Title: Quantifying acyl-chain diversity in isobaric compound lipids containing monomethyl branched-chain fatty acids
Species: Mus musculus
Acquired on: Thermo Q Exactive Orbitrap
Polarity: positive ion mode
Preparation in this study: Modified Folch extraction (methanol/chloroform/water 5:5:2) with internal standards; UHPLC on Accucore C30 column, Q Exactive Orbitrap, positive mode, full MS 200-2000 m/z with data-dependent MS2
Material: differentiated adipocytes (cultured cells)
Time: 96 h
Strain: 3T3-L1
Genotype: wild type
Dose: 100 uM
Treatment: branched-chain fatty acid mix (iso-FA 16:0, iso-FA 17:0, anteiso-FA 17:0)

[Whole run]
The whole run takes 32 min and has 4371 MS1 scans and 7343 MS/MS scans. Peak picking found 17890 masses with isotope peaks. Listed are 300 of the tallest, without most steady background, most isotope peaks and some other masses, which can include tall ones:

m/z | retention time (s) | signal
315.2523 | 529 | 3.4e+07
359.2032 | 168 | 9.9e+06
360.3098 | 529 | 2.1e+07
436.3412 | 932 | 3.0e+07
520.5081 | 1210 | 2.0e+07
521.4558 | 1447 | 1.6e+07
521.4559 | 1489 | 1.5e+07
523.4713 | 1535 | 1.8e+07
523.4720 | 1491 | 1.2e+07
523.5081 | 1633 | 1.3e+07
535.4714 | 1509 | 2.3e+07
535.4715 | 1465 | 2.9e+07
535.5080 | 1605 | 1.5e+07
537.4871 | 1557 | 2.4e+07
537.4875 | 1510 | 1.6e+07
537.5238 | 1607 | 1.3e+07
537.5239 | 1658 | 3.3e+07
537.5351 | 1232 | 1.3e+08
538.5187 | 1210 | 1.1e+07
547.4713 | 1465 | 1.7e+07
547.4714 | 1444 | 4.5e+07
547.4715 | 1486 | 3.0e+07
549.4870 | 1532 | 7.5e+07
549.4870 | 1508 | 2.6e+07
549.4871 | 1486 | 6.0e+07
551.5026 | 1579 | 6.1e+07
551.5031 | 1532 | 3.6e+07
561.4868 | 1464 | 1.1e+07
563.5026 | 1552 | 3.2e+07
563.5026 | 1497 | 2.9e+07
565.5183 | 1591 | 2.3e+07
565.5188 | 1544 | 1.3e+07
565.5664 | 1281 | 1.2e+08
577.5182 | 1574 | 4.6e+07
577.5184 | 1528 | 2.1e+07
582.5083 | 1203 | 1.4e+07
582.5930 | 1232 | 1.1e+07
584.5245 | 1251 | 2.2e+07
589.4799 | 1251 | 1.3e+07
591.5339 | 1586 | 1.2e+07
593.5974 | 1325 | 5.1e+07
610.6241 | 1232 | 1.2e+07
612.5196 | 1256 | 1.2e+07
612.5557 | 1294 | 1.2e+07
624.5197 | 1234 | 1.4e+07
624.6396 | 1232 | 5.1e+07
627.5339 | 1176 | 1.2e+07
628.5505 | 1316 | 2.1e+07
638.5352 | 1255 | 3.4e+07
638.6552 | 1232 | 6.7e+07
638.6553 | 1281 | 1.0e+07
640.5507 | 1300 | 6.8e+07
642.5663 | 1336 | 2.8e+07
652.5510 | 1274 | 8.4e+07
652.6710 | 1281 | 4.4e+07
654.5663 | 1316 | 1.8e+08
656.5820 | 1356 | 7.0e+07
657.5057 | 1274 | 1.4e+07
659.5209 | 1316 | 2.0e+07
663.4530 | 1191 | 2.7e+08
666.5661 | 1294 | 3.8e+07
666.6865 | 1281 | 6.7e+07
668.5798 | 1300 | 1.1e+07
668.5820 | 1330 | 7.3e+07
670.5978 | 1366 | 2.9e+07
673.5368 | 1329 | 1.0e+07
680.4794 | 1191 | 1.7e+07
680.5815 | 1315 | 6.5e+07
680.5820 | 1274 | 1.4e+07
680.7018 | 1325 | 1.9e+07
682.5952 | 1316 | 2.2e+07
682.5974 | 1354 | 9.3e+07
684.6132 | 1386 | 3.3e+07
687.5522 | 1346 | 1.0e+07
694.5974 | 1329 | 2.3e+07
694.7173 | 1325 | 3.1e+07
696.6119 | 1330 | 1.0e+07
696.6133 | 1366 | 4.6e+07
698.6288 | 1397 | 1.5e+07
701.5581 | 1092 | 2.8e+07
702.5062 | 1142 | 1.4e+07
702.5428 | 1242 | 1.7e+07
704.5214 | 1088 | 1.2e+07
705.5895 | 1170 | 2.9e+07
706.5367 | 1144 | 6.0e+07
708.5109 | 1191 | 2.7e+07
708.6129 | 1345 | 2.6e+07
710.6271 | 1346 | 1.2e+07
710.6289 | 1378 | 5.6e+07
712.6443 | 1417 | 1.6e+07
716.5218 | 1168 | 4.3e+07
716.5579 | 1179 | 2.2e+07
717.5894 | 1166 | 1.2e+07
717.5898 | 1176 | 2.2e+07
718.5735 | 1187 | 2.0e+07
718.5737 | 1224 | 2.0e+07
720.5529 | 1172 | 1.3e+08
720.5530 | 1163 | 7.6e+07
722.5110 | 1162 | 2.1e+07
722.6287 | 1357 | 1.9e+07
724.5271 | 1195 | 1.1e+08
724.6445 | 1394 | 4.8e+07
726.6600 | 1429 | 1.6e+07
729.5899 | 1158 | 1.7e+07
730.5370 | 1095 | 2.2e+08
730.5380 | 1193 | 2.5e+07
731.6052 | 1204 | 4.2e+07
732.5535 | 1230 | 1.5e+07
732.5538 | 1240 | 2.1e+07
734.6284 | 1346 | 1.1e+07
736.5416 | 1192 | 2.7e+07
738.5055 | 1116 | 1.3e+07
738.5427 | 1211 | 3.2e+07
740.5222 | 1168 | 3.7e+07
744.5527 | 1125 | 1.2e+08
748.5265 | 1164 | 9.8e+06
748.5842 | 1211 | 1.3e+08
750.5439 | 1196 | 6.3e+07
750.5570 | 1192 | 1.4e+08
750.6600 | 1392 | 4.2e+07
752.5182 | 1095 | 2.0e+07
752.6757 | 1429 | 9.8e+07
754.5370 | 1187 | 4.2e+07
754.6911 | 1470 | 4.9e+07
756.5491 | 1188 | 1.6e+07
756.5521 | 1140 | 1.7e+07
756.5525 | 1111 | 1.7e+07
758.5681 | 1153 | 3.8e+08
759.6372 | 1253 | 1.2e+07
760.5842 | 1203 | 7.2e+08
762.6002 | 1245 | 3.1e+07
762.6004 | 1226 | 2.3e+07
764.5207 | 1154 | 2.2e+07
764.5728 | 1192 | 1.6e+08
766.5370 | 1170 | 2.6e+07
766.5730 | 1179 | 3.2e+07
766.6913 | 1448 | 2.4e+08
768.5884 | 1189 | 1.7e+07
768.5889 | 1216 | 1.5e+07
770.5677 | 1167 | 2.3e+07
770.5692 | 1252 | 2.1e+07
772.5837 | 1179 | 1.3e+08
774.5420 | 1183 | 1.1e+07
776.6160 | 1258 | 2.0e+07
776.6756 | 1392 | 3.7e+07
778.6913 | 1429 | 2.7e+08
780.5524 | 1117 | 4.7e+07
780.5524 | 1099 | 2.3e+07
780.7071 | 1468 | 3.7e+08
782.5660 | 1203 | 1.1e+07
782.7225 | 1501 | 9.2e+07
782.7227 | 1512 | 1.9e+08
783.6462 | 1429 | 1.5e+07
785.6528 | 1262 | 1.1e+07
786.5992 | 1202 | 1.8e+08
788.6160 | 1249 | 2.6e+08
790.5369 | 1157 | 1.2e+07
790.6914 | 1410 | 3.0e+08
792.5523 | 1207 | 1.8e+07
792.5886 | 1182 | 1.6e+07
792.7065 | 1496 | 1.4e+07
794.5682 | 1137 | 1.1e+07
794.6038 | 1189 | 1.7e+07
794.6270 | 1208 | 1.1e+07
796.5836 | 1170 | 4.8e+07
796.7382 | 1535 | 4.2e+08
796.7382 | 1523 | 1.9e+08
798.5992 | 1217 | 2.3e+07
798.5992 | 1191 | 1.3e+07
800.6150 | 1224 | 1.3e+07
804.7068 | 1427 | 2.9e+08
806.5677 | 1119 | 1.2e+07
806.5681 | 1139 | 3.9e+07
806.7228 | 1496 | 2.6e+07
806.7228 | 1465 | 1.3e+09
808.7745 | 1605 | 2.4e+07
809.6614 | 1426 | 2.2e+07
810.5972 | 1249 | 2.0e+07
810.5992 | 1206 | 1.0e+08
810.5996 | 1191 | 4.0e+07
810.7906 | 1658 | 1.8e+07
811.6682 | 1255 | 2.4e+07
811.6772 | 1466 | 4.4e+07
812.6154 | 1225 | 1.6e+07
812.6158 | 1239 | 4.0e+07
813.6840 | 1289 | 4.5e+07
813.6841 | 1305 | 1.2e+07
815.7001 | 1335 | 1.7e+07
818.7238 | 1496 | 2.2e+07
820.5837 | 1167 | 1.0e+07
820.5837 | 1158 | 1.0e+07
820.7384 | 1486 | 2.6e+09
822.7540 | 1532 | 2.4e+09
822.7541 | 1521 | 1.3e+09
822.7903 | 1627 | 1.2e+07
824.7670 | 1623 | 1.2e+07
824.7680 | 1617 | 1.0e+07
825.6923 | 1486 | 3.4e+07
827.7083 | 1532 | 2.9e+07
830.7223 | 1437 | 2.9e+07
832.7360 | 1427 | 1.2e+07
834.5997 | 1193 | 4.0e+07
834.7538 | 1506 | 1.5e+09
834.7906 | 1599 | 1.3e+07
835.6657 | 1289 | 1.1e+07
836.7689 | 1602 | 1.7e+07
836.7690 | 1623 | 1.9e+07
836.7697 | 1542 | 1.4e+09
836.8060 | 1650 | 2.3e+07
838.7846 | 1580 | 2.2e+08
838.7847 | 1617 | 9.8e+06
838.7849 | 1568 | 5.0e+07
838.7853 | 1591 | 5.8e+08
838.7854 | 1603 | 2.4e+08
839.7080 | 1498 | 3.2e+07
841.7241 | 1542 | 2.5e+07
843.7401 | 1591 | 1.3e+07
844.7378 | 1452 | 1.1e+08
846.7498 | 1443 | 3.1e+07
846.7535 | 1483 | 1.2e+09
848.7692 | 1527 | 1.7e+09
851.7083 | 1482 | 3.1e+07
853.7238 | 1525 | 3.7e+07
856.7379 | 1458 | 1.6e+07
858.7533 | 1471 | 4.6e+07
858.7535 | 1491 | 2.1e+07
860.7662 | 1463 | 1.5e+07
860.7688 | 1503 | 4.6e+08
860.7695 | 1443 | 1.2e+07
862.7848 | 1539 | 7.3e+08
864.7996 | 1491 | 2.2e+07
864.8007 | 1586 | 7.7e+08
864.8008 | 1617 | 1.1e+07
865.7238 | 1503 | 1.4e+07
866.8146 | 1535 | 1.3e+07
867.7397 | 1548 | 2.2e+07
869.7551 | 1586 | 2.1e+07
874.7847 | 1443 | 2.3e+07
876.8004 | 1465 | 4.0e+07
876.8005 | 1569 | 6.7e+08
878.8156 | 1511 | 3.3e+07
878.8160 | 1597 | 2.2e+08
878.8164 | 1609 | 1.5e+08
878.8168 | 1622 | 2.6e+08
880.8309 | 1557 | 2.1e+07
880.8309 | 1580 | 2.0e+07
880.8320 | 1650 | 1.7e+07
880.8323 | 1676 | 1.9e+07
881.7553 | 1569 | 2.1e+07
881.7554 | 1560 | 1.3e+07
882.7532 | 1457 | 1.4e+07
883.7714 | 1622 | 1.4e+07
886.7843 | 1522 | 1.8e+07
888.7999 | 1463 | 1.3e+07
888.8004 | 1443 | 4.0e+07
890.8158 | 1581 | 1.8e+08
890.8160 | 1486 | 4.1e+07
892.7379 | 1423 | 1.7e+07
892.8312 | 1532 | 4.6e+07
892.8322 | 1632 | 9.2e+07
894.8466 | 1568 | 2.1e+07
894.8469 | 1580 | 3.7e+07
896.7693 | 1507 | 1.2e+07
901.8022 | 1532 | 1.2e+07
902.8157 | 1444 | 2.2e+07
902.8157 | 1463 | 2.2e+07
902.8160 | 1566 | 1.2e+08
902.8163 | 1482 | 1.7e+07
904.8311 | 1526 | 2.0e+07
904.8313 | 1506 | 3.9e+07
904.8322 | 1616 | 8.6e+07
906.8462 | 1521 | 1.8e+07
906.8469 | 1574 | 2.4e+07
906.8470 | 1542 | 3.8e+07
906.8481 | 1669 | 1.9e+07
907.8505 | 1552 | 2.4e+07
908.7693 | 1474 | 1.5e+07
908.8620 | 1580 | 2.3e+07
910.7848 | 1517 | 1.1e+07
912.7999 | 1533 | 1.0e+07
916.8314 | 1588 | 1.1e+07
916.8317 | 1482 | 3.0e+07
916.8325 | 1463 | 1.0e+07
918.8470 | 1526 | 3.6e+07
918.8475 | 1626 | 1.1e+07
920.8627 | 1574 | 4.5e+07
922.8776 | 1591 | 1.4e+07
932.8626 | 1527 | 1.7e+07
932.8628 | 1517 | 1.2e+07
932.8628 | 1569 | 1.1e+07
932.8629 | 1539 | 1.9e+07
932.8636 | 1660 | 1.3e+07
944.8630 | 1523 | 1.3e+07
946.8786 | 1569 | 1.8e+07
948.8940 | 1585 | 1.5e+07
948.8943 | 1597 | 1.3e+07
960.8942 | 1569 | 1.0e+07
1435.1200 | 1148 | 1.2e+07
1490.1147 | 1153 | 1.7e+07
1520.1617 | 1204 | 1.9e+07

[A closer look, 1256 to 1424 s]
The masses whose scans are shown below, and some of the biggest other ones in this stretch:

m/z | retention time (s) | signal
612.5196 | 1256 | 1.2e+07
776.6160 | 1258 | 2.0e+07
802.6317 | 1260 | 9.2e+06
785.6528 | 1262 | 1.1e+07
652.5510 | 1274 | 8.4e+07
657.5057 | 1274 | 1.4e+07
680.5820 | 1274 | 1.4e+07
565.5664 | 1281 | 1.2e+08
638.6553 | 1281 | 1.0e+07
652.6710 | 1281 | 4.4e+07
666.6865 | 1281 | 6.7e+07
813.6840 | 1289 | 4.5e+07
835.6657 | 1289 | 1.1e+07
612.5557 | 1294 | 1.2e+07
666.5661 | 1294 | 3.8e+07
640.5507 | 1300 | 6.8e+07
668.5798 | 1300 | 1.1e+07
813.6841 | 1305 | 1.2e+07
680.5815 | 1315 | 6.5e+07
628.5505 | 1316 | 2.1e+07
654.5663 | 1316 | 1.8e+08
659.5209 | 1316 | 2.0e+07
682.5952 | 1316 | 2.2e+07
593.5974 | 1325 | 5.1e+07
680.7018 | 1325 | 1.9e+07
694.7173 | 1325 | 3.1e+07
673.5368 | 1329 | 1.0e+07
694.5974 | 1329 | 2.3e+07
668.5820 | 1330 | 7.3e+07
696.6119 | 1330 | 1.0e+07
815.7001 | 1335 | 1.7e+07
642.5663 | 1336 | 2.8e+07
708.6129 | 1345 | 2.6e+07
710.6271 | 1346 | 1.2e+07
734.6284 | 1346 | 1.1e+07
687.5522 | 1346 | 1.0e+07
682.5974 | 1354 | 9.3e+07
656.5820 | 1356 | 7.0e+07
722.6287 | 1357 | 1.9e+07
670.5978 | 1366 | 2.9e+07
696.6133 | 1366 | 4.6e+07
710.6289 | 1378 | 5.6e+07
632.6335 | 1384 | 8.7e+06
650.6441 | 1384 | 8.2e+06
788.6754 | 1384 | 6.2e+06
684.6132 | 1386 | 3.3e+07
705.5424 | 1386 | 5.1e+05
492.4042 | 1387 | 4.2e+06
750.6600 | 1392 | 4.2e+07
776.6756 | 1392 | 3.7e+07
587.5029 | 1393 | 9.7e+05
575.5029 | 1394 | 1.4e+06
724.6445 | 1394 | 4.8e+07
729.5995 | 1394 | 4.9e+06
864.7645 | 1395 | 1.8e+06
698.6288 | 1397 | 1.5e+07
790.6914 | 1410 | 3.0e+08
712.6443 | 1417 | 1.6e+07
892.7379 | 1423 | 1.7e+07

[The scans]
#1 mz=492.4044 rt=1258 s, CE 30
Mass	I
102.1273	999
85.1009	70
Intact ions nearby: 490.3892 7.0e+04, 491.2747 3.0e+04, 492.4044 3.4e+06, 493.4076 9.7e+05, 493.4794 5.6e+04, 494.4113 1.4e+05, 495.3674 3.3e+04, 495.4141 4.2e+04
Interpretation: Ion formula probably C30H54NO4+. (p = 0.81).
Peak formulas, by exact mass: m/z 85.1009 C6H13+

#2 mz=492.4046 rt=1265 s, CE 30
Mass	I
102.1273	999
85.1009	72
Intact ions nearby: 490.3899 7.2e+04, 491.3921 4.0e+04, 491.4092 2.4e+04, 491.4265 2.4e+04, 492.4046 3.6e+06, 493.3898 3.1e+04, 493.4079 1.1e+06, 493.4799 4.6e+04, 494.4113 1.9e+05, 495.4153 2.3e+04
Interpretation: Ion formula probably C30H54NO4+. (p = 0.81).
Peak formulas, by exact mass: m/z 85.1009 C6H13+

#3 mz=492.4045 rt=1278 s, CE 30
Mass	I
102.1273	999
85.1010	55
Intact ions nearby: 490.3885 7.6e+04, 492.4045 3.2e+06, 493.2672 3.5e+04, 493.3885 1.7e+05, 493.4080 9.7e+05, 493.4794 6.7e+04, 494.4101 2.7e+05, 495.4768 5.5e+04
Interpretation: Ion formula probably C30H54NO4+. (p = 0.81).
Peak formulas, by exact mass: m/z 85.1010 C6H13+

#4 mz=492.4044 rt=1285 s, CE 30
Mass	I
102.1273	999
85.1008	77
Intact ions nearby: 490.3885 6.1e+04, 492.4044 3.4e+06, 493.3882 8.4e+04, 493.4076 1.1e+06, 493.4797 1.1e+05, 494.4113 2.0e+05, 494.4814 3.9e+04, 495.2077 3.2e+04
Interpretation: Ion formula probably C30H54NO4+. (p = 0.81).
Peak formulas, by exact mass: m/z 85.1008 C6H13+

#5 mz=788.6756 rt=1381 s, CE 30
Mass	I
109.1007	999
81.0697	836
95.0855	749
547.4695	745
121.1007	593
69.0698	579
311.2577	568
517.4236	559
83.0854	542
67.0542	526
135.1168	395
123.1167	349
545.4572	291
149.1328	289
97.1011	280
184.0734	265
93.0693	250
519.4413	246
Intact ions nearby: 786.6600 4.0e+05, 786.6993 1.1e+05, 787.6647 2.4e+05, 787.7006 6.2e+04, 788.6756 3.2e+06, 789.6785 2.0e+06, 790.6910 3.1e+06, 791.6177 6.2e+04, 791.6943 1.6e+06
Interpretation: Lipid: TG 46:4 (C49H86O6, [M+NH4]+).
Peak formulas, by exact mass: m/z 67.0542 C5H7+ | m/z 69.0698 C5H9+ | m/z 81.0697 C6H9+ | m/z 83.0854 C6H11+ | m/z 93.0693 C7H9+ | m/z 95.0855 C7H11+ | m/z 97.1011 C7H13+ | m/z 109.1007 C8H13+ | m/z 121.1007 C9H13+ | m/z 123.1167 C9H15+ | m/z 135.1168 C10H15+ | m/z 149.1328 C11H17+ | m/z 311.2577 C19H35O3+ | m/z 517.4236 C33H57O4+ | m/z 519.4413 C33H59O4+ | m/z 547.4695 C35H63O4+

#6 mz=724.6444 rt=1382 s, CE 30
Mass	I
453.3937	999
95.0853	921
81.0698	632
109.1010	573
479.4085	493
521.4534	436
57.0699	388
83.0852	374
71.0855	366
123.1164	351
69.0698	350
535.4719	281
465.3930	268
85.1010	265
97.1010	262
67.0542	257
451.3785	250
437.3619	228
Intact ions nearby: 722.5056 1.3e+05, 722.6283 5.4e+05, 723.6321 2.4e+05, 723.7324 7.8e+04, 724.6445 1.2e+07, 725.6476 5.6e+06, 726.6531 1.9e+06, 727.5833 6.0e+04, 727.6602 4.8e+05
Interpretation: Level 3: TG 41:1 | C44H82O6 | [M+NH4]+.
Peak formulas, by exact mass: m/z 57.0699 C4H9+ | m/z 67.0542 C5H7+ | m/z 69.0698 C5H9+ | m/z 71.0855 C5H11+ | m/z 81.0698 C6H9+ | m/z 83.0852 C6H11+ | m/z 85.1010 C6H13+ | m/z 95.0853 C7H11+ | m/z 97.1010 C7H13+ | m/z 109.1010 C8H13+ | m/z 123.1164 C9H15+ | m/z 437.3619 C27H49O4+ | m/z 451.3785 C28H51O4+ | m/z 453.3937 C28H53O4+ | m/z 465.3930 C29H53O4+ | m/z 479.4085 C30H55O4+ | m/z 521.4534 C33H61O4+ | m/z 535.4719 C34H63O4+

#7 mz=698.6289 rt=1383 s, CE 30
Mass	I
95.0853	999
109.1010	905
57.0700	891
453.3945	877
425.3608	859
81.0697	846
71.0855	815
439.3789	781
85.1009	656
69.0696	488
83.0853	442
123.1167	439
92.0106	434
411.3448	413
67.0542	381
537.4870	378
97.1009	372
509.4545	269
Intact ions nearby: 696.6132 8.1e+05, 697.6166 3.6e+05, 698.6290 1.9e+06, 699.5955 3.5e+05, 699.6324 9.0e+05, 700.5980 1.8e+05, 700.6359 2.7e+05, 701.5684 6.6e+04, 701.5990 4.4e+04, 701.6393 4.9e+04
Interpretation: triacylglycerol; TG 39:0; C42H80O6; [M+NH4]+.
Peak formulas, by exact mass: m/z 57.0700 C4H9+ | m/z 67.0542 C5H7+ | m/z 69.0696 C5H9+ | m/z 71.0855 C5H11+ | m/z 81.0697 C6H9+ | m/z 83.0853 C6H11+ | m/z 85.1009 C6H13+ | m/z 95.0853 C7H11+ | m/z 97.1009 C7H13+ | m/z 109.1010 C8H13+ | m/z 123.1167 C9H15+ | m/z 411.3448 C25H47O4+ | m/z 425.3608 C26H49O4+ | m/z 509.4545 C32H61O4+ | m/z 537.4870 C34H65O4+

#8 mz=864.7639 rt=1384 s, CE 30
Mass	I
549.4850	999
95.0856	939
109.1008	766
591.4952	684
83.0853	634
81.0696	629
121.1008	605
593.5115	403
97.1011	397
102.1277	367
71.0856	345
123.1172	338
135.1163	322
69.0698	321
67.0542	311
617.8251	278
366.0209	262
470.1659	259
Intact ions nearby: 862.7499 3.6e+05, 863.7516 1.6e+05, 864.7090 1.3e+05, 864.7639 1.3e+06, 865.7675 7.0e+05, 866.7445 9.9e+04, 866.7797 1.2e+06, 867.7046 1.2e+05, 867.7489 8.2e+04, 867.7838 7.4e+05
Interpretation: The ion is C53H102NO7+. (p = 0.94).
Peak formulas, by exact mass: m/z 67.0542 C5H7+ | m/z 69.0698 C5H9+ | m/z 71.0856 C5H11+ | m/z 81.0696 C6H9+ | m/z 83.0853 C6H11+ | m/z 95.0856 C7H11+ | m/z 97.1011 C7H13+ | m/z 109.1008 C8H13+ | m/z 121.1008 C9H13+ | m/z 123.1172 C9H15+ | m/z 135.1163 C10H15+ | m/z 549.4850 C35H65O4+ | m/z 591.4952 C37H67O5+ | m/z 593.5115 C37H69O5+

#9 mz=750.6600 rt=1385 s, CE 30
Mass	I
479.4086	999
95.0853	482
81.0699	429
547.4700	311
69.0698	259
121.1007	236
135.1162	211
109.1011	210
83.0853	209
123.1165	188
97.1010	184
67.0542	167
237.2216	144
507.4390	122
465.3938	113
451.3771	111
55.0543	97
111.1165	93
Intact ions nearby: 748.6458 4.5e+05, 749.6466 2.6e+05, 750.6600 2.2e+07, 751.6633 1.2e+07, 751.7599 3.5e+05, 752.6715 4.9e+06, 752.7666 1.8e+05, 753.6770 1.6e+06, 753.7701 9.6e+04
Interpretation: Level 3: TG 43:2 | C46H84O6 | [M+NH4]+.
Peak formulas, by exact mass: m/z 55.0543 C4H7+ | m/z 67.0542 C5H7+ | m/z 69.0698 C5H9+ | m/z 81.0699 C6H9+ | m/z 83.0853 C6H11+ | m/z 95.0853 C7H11+ | m/z 97.1010 C7H13+ | m/z 109.1011 C8H13+ | m/z 111.1165 C8H15+ | m/z 121.1007 C9H13+ | m/z 123.1165 C9H15+ | m/z 135.1162 C10H15+ | m/z 237.2216 C16H29O+ | m/z 451.3771 C28H51O4+ | m/z 465.3938 C29H53O4+ | m/z 479.4086 C30H55O4+ | m/z 507.4390 C32H59O4+ | m/z 547.4700 C35H63O4+

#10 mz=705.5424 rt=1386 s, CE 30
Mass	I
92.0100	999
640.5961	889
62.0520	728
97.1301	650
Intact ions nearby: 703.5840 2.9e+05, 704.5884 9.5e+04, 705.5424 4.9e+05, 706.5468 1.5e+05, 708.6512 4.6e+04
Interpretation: Ion formula probably C41H78KO6+. Another ion of the same compound would help confirm this. Some main peaks are unassigned, so the spectrum may be mixed.

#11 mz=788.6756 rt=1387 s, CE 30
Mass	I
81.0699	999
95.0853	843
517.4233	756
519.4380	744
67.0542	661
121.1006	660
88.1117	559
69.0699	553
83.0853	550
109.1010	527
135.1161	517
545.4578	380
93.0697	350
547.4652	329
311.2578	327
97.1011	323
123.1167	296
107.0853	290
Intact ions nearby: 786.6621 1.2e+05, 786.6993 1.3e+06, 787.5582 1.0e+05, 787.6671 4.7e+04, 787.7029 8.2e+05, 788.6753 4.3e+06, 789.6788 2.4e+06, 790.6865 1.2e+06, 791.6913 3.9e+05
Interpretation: The ion is C49H90NO6+. (p = 0.99).
Peak formulas, by exact mass: m/z 67.0542 C5H7+ | m/z 69.0699 C5H9+ | m/z 81.0699 C6H9+ | m/z 83.0853 C6H11+ | m/z 93.0697 C7H9+ | m/z 95.0853 C7H11+ | m/z 97.1011 C7H13+ | m/z 107.0853 C8H11+ | m/z 109.1010 C8H13+ | m/z 121.1006 C9H13+ | m/z 123.1167 C9H15+ | m/z 135.1161 C10H15+ | m/z 311.2578 C19H35O3+ | m/z 517.4233 C33H57O4+ | m/z 519.4380 C33H59O4+

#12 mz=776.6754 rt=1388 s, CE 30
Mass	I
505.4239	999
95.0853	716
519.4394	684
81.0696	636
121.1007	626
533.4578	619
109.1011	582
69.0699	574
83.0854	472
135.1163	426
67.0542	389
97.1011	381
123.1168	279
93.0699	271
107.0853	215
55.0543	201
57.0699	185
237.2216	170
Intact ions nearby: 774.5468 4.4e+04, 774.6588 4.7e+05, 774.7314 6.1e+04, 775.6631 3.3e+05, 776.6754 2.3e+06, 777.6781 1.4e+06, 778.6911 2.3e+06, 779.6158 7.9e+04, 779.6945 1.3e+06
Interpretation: triacylglycerol; TG 45:3; C48H86O6; [M+NH4]+.
Peak formulas, by exact mass: m/z 55.0543 C4H7+ | m/z 57.0699 C4H9+ | m/z 67.0542 C5H7+ | m/z 69.0699 C5H9+ | m/z 81.0696 C6H9+ | m/z 83.0854 C6H11+ | m/z 93.0699 C7H9+ | m/z 95.0853 C7H11+ | m/z 97.1011 C7H13+ | m/z 107.0853 C8H11+ | m/z 109.1011 C8H13+ | m/z 121.1007 C9H13+ | m/z 123.1168 C9H15+ | m/z 135.1163 C10H15+ | m/z 237.2216 C16H29O+ | m/z 505.4239 C32H57O4+ | m/z 519.4394 C33H59O4+

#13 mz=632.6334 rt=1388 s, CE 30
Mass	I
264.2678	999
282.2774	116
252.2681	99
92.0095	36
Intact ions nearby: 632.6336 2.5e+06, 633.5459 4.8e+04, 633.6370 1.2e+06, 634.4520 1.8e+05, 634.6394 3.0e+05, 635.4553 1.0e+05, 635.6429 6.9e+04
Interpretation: Lipid: Cer 18:1;O2/24:0 (C42H83NO3, [M+H-H2O]+).
Peak formulas, by exact mass: m/z 252.2681 C17H34N+ | m/z 264.2678 C18H34N+ | m/z 282.2774 C18H36NO+

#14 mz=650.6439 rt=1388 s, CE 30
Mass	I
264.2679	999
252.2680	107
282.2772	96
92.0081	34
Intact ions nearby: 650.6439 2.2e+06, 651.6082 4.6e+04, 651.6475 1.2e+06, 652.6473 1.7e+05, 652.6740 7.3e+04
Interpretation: Cer 18:1;O2/24:0, C42H83NO3, [M+H]+; ceramide by its class-specific fragments.
Peak formulas, by exact mass: m/z 252.2680 C17H34N+ | m/z 264.2679 C18H34N+

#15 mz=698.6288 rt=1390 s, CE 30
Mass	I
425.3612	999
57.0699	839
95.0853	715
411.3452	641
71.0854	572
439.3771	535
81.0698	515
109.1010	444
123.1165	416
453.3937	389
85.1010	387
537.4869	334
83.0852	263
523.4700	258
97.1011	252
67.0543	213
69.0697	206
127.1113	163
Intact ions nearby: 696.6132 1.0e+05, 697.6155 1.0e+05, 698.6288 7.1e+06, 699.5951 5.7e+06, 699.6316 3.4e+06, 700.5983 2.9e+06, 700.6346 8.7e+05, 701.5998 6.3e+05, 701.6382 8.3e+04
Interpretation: Lipid: TG 39:0 (C42H80O6, [M+NH4]+).
Peak formulas, by exact mass: m/z 57.0699 C4H9+ | m/z 67.0543 C5H7+ | m/z 69.0697 C5H9+ | m/z 71.0854 C5H11+ | m/z 81.0698 C6H9+ | m/z 83.0852 C6H11+ | m/z 85.1010 C6H13+ | m/z 95.0853 C7H11+ | m/z 97.1011 C7H13+ | m/z 109.1010 C8H13+ | m/z 123.1165 C9H15+ | m/z 127.1113 C8H15O+ | m/z 411.3452 C25H47O4+ | m/z 425.3612 C26H49O4+ | m/z 439.3771 C27H51O4+ | m/z 453.3937 C28H53O4+ | m/z 523.4700 C33H63O4+ | m/z 537.4869 C34H65O4+

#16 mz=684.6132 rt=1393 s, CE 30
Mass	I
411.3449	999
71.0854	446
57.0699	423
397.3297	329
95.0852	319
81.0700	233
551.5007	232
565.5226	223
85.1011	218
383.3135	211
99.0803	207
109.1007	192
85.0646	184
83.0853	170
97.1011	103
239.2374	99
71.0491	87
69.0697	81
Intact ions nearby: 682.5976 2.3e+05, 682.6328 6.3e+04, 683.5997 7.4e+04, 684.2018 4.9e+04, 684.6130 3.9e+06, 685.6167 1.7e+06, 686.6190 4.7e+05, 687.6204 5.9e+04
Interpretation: [M+NH4]+ of TG 38:0, C41H78O6 (rule-based lipid annotation).
Peak formulas, by exact mass: m/z 57.0699 C4H9+ | m/z 69.0697 C5H9+ | m/z 71.0491 C4H7O+ | m/z 71.0854 C5H11+ | m/z 81.0700 C6H9+ | m/z 83.0853 C6H11+ | m/z 85.0646 C5H9O+ | m/z 85.1011 C6H13+ | m/z 95.0852 C7H11+ | m/z 97.1011 C7H13+ | m/z 99.0803 C6H11O+ | m/z 109.1007 C8H13+ | m/z 383.3135 C23H43O4+ | m/z 397.3297 C24H45O4+ | m/z 411.3449 C25H47O4+ | m/z 551.5007 C35H67O4+

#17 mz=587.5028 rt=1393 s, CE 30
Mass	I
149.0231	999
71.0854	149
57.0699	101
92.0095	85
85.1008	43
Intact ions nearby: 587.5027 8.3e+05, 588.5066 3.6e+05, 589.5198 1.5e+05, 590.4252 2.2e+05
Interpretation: The ion is C38H67O4+. (p = 0.99).
Peak formulas, by exact mass: m/z 57.0699 C4H9+ | m/z 71.0854 C5H11+ | m/z 85.1008 C6H13+ | m/z 149.0231 C8H5O3+

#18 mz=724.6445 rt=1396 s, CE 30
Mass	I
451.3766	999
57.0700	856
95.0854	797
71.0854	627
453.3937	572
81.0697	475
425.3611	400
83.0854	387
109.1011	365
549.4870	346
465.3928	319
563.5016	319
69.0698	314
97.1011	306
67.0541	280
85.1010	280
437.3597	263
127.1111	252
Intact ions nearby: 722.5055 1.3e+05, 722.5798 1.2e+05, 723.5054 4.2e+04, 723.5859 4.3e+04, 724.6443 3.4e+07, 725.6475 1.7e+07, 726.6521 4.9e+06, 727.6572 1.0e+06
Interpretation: triacylglycerol; TG 41:1; C44H82O6; [M+NH4]+.
Peak formulas, by exact mass: m/z 57.0700 C4H9+ | m/z 67.0541 C5H7+ | m/z 69.0698 C5H9+ | m/z 71.0854 C5H11+ | m/z 81.0697 C6H9+ | m/z 83.0854 C6H11+ | m/z 85.1010 C6H13+ | m/z 95.0854 C7H11+ | m/z 97.1011 C7H13+ | m/z 109.1011 C8H13+ | m/z 127.1111 C8H15O+ | m/z 425.3611 C26H49O4+ | m/z 451.3766 C28H51O4+ | m/z 453.3937 C28H53O4+ | m/z 465.3928 C29H53O4+ | m/z 549.4870 C35H65O4+ | m/z 563.5016 C36H67O4+

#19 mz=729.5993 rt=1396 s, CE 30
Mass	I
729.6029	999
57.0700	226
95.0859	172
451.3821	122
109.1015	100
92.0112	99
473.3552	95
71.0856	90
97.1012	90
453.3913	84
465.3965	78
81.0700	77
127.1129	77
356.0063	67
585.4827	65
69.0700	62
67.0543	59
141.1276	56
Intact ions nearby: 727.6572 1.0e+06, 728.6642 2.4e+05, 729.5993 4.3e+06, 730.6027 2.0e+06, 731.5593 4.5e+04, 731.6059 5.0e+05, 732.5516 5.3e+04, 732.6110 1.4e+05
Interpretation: This mass peaks at the same time as that of scan 6, and together they fit one molecule, C44H82O6, as [M+NH4]+ there and [M+Na]+ here. So this ion is probably C44H82NaO6+.
Peak formulas, by exact mass: m/z 57.0700 C4H9+ | m/z 67.0543 C5H7+ | m/z 69.0700 C5H9+ | m/z 71.0856 C5H11+ | m/z 81.0700 C6H9+ | m/z 95.0859 C7H11+ | m/z 97.1012 C7H13+ | m/z 109.1015 C8H13+ | m/z 141.1276 C9H17O+ | m/z 585.4827 C36H66NaO4+ | m/z 729.6029 precursor

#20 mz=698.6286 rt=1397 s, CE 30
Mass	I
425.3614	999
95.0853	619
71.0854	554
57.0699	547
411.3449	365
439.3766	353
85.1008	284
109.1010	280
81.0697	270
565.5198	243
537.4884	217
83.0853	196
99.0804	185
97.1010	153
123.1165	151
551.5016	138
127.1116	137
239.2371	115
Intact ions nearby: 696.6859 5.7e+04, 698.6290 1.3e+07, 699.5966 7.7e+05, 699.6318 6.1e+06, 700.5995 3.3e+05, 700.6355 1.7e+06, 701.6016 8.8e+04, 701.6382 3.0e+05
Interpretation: The ion is C42H84NO6+. (p = 1.00).
Peak formulas, by exact mass: m/z 57.0699 C4H9+ | m/z 71.0854 C5H11+ | m/z 81.0697 C6H9+ | m/z 83.0853 C6H11+ | m/z 85.1008 C6H13+ | m/z 95.0853 C7H11+ | m/z 97.1010 C7H13+ | m/z 99.0804 C6H11O+ | m/z 109.1010 C8H13+ | m/z 123.1165 C9H15+ | m/z 127.1116 C8H15O+ | m/z 239.2371 C16H31O+ | m/z 411.3449 C25H47O4+ | m/z 425.3614 C26H49O4+ | m/z 439.3766 C27H51O4+ | m/z 551.5016 C35H67O4+ | m/z 565.5198 C39H67NO+•

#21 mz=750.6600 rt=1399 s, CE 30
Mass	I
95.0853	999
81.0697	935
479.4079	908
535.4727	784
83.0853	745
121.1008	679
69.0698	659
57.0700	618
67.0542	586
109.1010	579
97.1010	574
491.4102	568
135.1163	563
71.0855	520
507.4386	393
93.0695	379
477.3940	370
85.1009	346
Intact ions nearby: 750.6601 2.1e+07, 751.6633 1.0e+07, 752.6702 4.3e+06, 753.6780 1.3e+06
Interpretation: The ion is C46H88NO6+. (p = 0.99).
Peak formulas, by exact mass: m/z 57.0700 C4H9+ | m/z 67.0542 C5H7+ | m/z 69.0698 C5H9+ | m/z 71.0855 C5H11+ | m/z 81.0697 C6H9+ | m/z 83.0853 C6H11+ | m/z 85.1009 C6H13+ | m/z 93.0695 C7H9+ | m/z 95.0853 C7H11+ | m/z 97.1010 C7H13+ | m/z 109.1010 C8H13+ | m/z 121.1008 C9H13+ | m/z 135.1163 C10H15+ | m/z 477.3940 C30H53O4+ | m/z 479.4079 C30H55O4+ | m/z 507.4386 C32H59O4+

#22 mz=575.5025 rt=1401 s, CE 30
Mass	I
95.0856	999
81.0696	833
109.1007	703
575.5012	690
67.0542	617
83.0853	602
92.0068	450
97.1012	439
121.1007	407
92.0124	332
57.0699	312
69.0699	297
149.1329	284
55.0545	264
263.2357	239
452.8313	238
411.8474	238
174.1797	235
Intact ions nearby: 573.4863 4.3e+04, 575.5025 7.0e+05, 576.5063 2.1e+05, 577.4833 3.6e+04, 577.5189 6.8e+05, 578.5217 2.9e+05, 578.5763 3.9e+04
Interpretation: Ion formula probably C37H67O4+. (p = 0.78).
Peak formulas, by exact mass: m/z 55.0545 C4H7+ | m/z 57.0699 C4H9+ | m/z 67.0542 C5H7+ | m/z 69.0699 C5H9+ | m/z 81.0696 C6H9+ | m/z 83.0853 C6H11+ | m/z 95.0856 C7H11+ | m/z 97.1012 C7H13+ | m/z 109.1007 C8H13+ | m/z 121.1007 C9H13+ | m/z 149.1329 C11H17+ | m/z 263.2357 C18H31O+ | m/z 575.5012 precursor

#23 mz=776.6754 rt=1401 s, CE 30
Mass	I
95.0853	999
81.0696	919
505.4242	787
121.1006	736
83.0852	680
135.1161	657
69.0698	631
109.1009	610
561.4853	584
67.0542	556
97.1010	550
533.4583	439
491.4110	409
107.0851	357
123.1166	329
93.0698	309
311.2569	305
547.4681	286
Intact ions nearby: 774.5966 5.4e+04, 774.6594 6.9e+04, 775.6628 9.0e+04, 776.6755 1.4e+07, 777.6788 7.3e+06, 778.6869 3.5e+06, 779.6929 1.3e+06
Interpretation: [M+NH4]+ of TG 45:3, C48H86O6 (rule-based lipid annotation). Only the total of carbons and double bonds is known.
Peak formulas, by exact mass: m/z 67.0542 C5H7+ | m/z 69.0698 C5H9+ | m/z 81.0696 C6H9+ | m/z 83.0852 C6H11+ | m/z 93.0698 C7H9+ | m/z 95.0853 C7H11+ | m/z 97.1010 C7H13+ | m/z 107.0851 C8H11+ | m/z 109.1009 C8H13+ | m/z 121.1006 C9H13+ | m/z 123.1166 C9H15+ | m/z 135.1161 C10H15+ | m/z 311.2569 C19H35O3+ | m/z 505.4242 C32H57O4+ | m/z 561.4853 C36H65O4+

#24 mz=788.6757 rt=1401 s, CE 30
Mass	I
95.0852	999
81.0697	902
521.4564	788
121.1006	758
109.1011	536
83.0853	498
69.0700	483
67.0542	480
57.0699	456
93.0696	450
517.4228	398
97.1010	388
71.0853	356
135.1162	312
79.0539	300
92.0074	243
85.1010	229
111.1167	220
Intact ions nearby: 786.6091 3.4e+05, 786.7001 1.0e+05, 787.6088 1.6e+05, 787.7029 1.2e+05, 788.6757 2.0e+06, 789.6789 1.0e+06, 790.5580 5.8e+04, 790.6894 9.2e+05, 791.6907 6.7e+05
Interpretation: The ion is C49H90NO6+. (p = 0.97).
Peak formulas, by exact mass: m/z 57.0699 C4H9+ | m/z 67.0542 C5H7+ | m/z 69.0700 C5H9+ | m/z 71.0853 C5H11+ | m/z 79.0539 C6H7+ | m/z 81.0697 C6H9+ | m/z 83.0853 C6H11+ | m/z 85.1010 C6H13+ | m/z 93.0696 C7H9+ | m/z 95.0852 C7H11+ | m/z 97.1010 C7H13+ | m/z 109.1011 C8H13+ | m/z 111.1167 C8H15+ | m/z 121.1006 C9H13+ | m/z 135.1162 C10H15+ | m/z 517.4228 C33H57O4+ | m/z 521.4564 C33H61O4+

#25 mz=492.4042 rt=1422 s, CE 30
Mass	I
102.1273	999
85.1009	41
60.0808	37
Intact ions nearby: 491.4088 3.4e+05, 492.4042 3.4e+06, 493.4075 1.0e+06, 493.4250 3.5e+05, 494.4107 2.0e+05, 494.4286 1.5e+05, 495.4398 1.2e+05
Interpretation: Ion formula probably C30H54NO4+. (p = 0.81).
Peak formulas, by exact mass: m/z 85.1009 C6H13+

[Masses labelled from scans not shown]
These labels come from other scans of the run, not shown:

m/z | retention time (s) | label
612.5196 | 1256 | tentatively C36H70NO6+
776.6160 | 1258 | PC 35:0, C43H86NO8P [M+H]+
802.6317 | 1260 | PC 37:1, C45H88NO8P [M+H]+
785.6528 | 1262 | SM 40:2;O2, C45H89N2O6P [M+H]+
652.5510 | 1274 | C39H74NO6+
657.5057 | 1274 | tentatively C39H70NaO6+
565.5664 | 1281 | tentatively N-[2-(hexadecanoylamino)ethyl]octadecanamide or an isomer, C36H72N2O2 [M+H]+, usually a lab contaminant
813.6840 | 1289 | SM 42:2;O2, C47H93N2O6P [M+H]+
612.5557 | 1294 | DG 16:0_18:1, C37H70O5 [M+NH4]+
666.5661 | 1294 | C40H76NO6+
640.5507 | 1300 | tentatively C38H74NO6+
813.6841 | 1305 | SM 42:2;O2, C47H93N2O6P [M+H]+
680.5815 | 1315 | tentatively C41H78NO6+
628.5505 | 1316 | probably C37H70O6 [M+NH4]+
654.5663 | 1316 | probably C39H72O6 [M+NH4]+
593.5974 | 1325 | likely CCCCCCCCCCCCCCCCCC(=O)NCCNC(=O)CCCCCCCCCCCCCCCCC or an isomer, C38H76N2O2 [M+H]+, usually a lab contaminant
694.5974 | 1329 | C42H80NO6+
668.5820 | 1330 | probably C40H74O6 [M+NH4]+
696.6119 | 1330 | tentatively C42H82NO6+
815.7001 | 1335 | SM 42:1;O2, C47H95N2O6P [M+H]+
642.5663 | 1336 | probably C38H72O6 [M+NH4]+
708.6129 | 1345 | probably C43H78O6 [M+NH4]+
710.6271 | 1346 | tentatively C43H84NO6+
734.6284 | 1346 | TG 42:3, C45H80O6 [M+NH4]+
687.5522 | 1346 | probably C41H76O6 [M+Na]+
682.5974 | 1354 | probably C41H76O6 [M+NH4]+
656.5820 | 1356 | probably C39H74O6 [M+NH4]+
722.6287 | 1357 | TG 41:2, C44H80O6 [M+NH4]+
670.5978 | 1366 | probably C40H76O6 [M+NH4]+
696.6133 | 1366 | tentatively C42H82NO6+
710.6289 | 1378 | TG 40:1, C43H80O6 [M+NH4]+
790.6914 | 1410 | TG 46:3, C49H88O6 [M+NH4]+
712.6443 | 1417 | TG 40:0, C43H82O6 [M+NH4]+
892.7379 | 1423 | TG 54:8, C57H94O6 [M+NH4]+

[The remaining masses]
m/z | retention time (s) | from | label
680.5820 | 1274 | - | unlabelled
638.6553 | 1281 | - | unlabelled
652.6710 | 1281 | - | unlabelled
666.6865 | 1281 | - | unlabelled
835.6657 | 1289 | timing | probably [M+Na]+ of the molecule that gives 813.6840 (SM 42:2;O2)
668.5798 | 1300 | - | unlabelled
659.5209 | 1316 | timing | probably [M+Na]+ of the molecule that gives 654.5663 (C39H72O6)
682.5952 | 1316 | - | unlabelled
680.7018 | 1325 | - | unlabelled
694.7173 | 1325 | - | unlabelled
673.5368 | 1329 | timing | probably [M+Na]+ of the molecule that gives 668.5820 (C40H74O6)
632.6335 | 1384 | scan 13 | Cer 18:1;O2/24:0, C42H83NO3 [M+H-H2O]+
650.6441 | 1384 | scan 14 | Cer 18:1;O2/24:0, C42H83NO3 [M+H]+
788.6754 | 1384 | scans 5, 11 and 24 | TG 46:4, C49H86O6 [M+NH4]+
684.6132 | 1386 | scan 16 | TG 38:0, C41H78O6 [M+NH4]+
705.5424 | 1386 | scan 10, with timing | probably [M+K]+ of the molecule that gives 684.6132 (TG 38:0)
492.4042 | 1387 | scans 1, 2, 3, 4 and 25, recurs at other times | tentatively C30H54NO4+ (perhaps background, or a peak's tail)
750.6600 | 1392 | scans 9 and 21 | TG 43:2, C46H84O6 [M+NH4]+
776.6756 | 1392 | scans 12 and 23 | TG 45:3, C48H86O6 [M+NH4]+
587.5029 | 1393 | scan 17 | C38H67O4+
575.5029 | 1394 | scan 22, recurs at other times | tentatively C37H67O4+ (perhaps background, or a peak's tail)
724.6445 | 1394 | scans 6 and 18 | TG 41:1, C44H82O6 [M+NH4]+
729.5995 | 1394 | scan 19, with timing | probably [M+Na]+ of the molecule that gives 724.6445 (TG 41:1)
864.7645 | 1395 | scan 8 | C53H102NO7+
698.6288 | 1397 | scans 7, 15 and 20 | TG 39:0, C42H80O6 [M+NH4]+

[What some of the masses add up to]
- At 1289 s, 2 masses probably come from one molecule, SM 42:2;O2 (C47H93N2O6P): 813.6840 [M+H]+ and 835.6657 [M+Na]+.
- At 1316 s, 2 masses probably come from one molecule, C39H72O6: 654.5663 [M+NH4]+ and 659.5209 [M+Na]+.
- At 1330 s, 2 masses probably come from one molecule, C40H74O6: 668.5820 [M+NH4]+ and 673.5368 [M+Na]+.
- At 1386 s, 2 masses probably come from one molecule, TG 38:0 (C41H78O6): 684.6132 [M+NH4]+ and 705.5424 [M+K]+.
- At 1394 s, 2 masses probably come from one molecule, TG 41:1 (C44H82O6): 724.6445 [M+NH4]+ and 729.5995 [M+Na]+.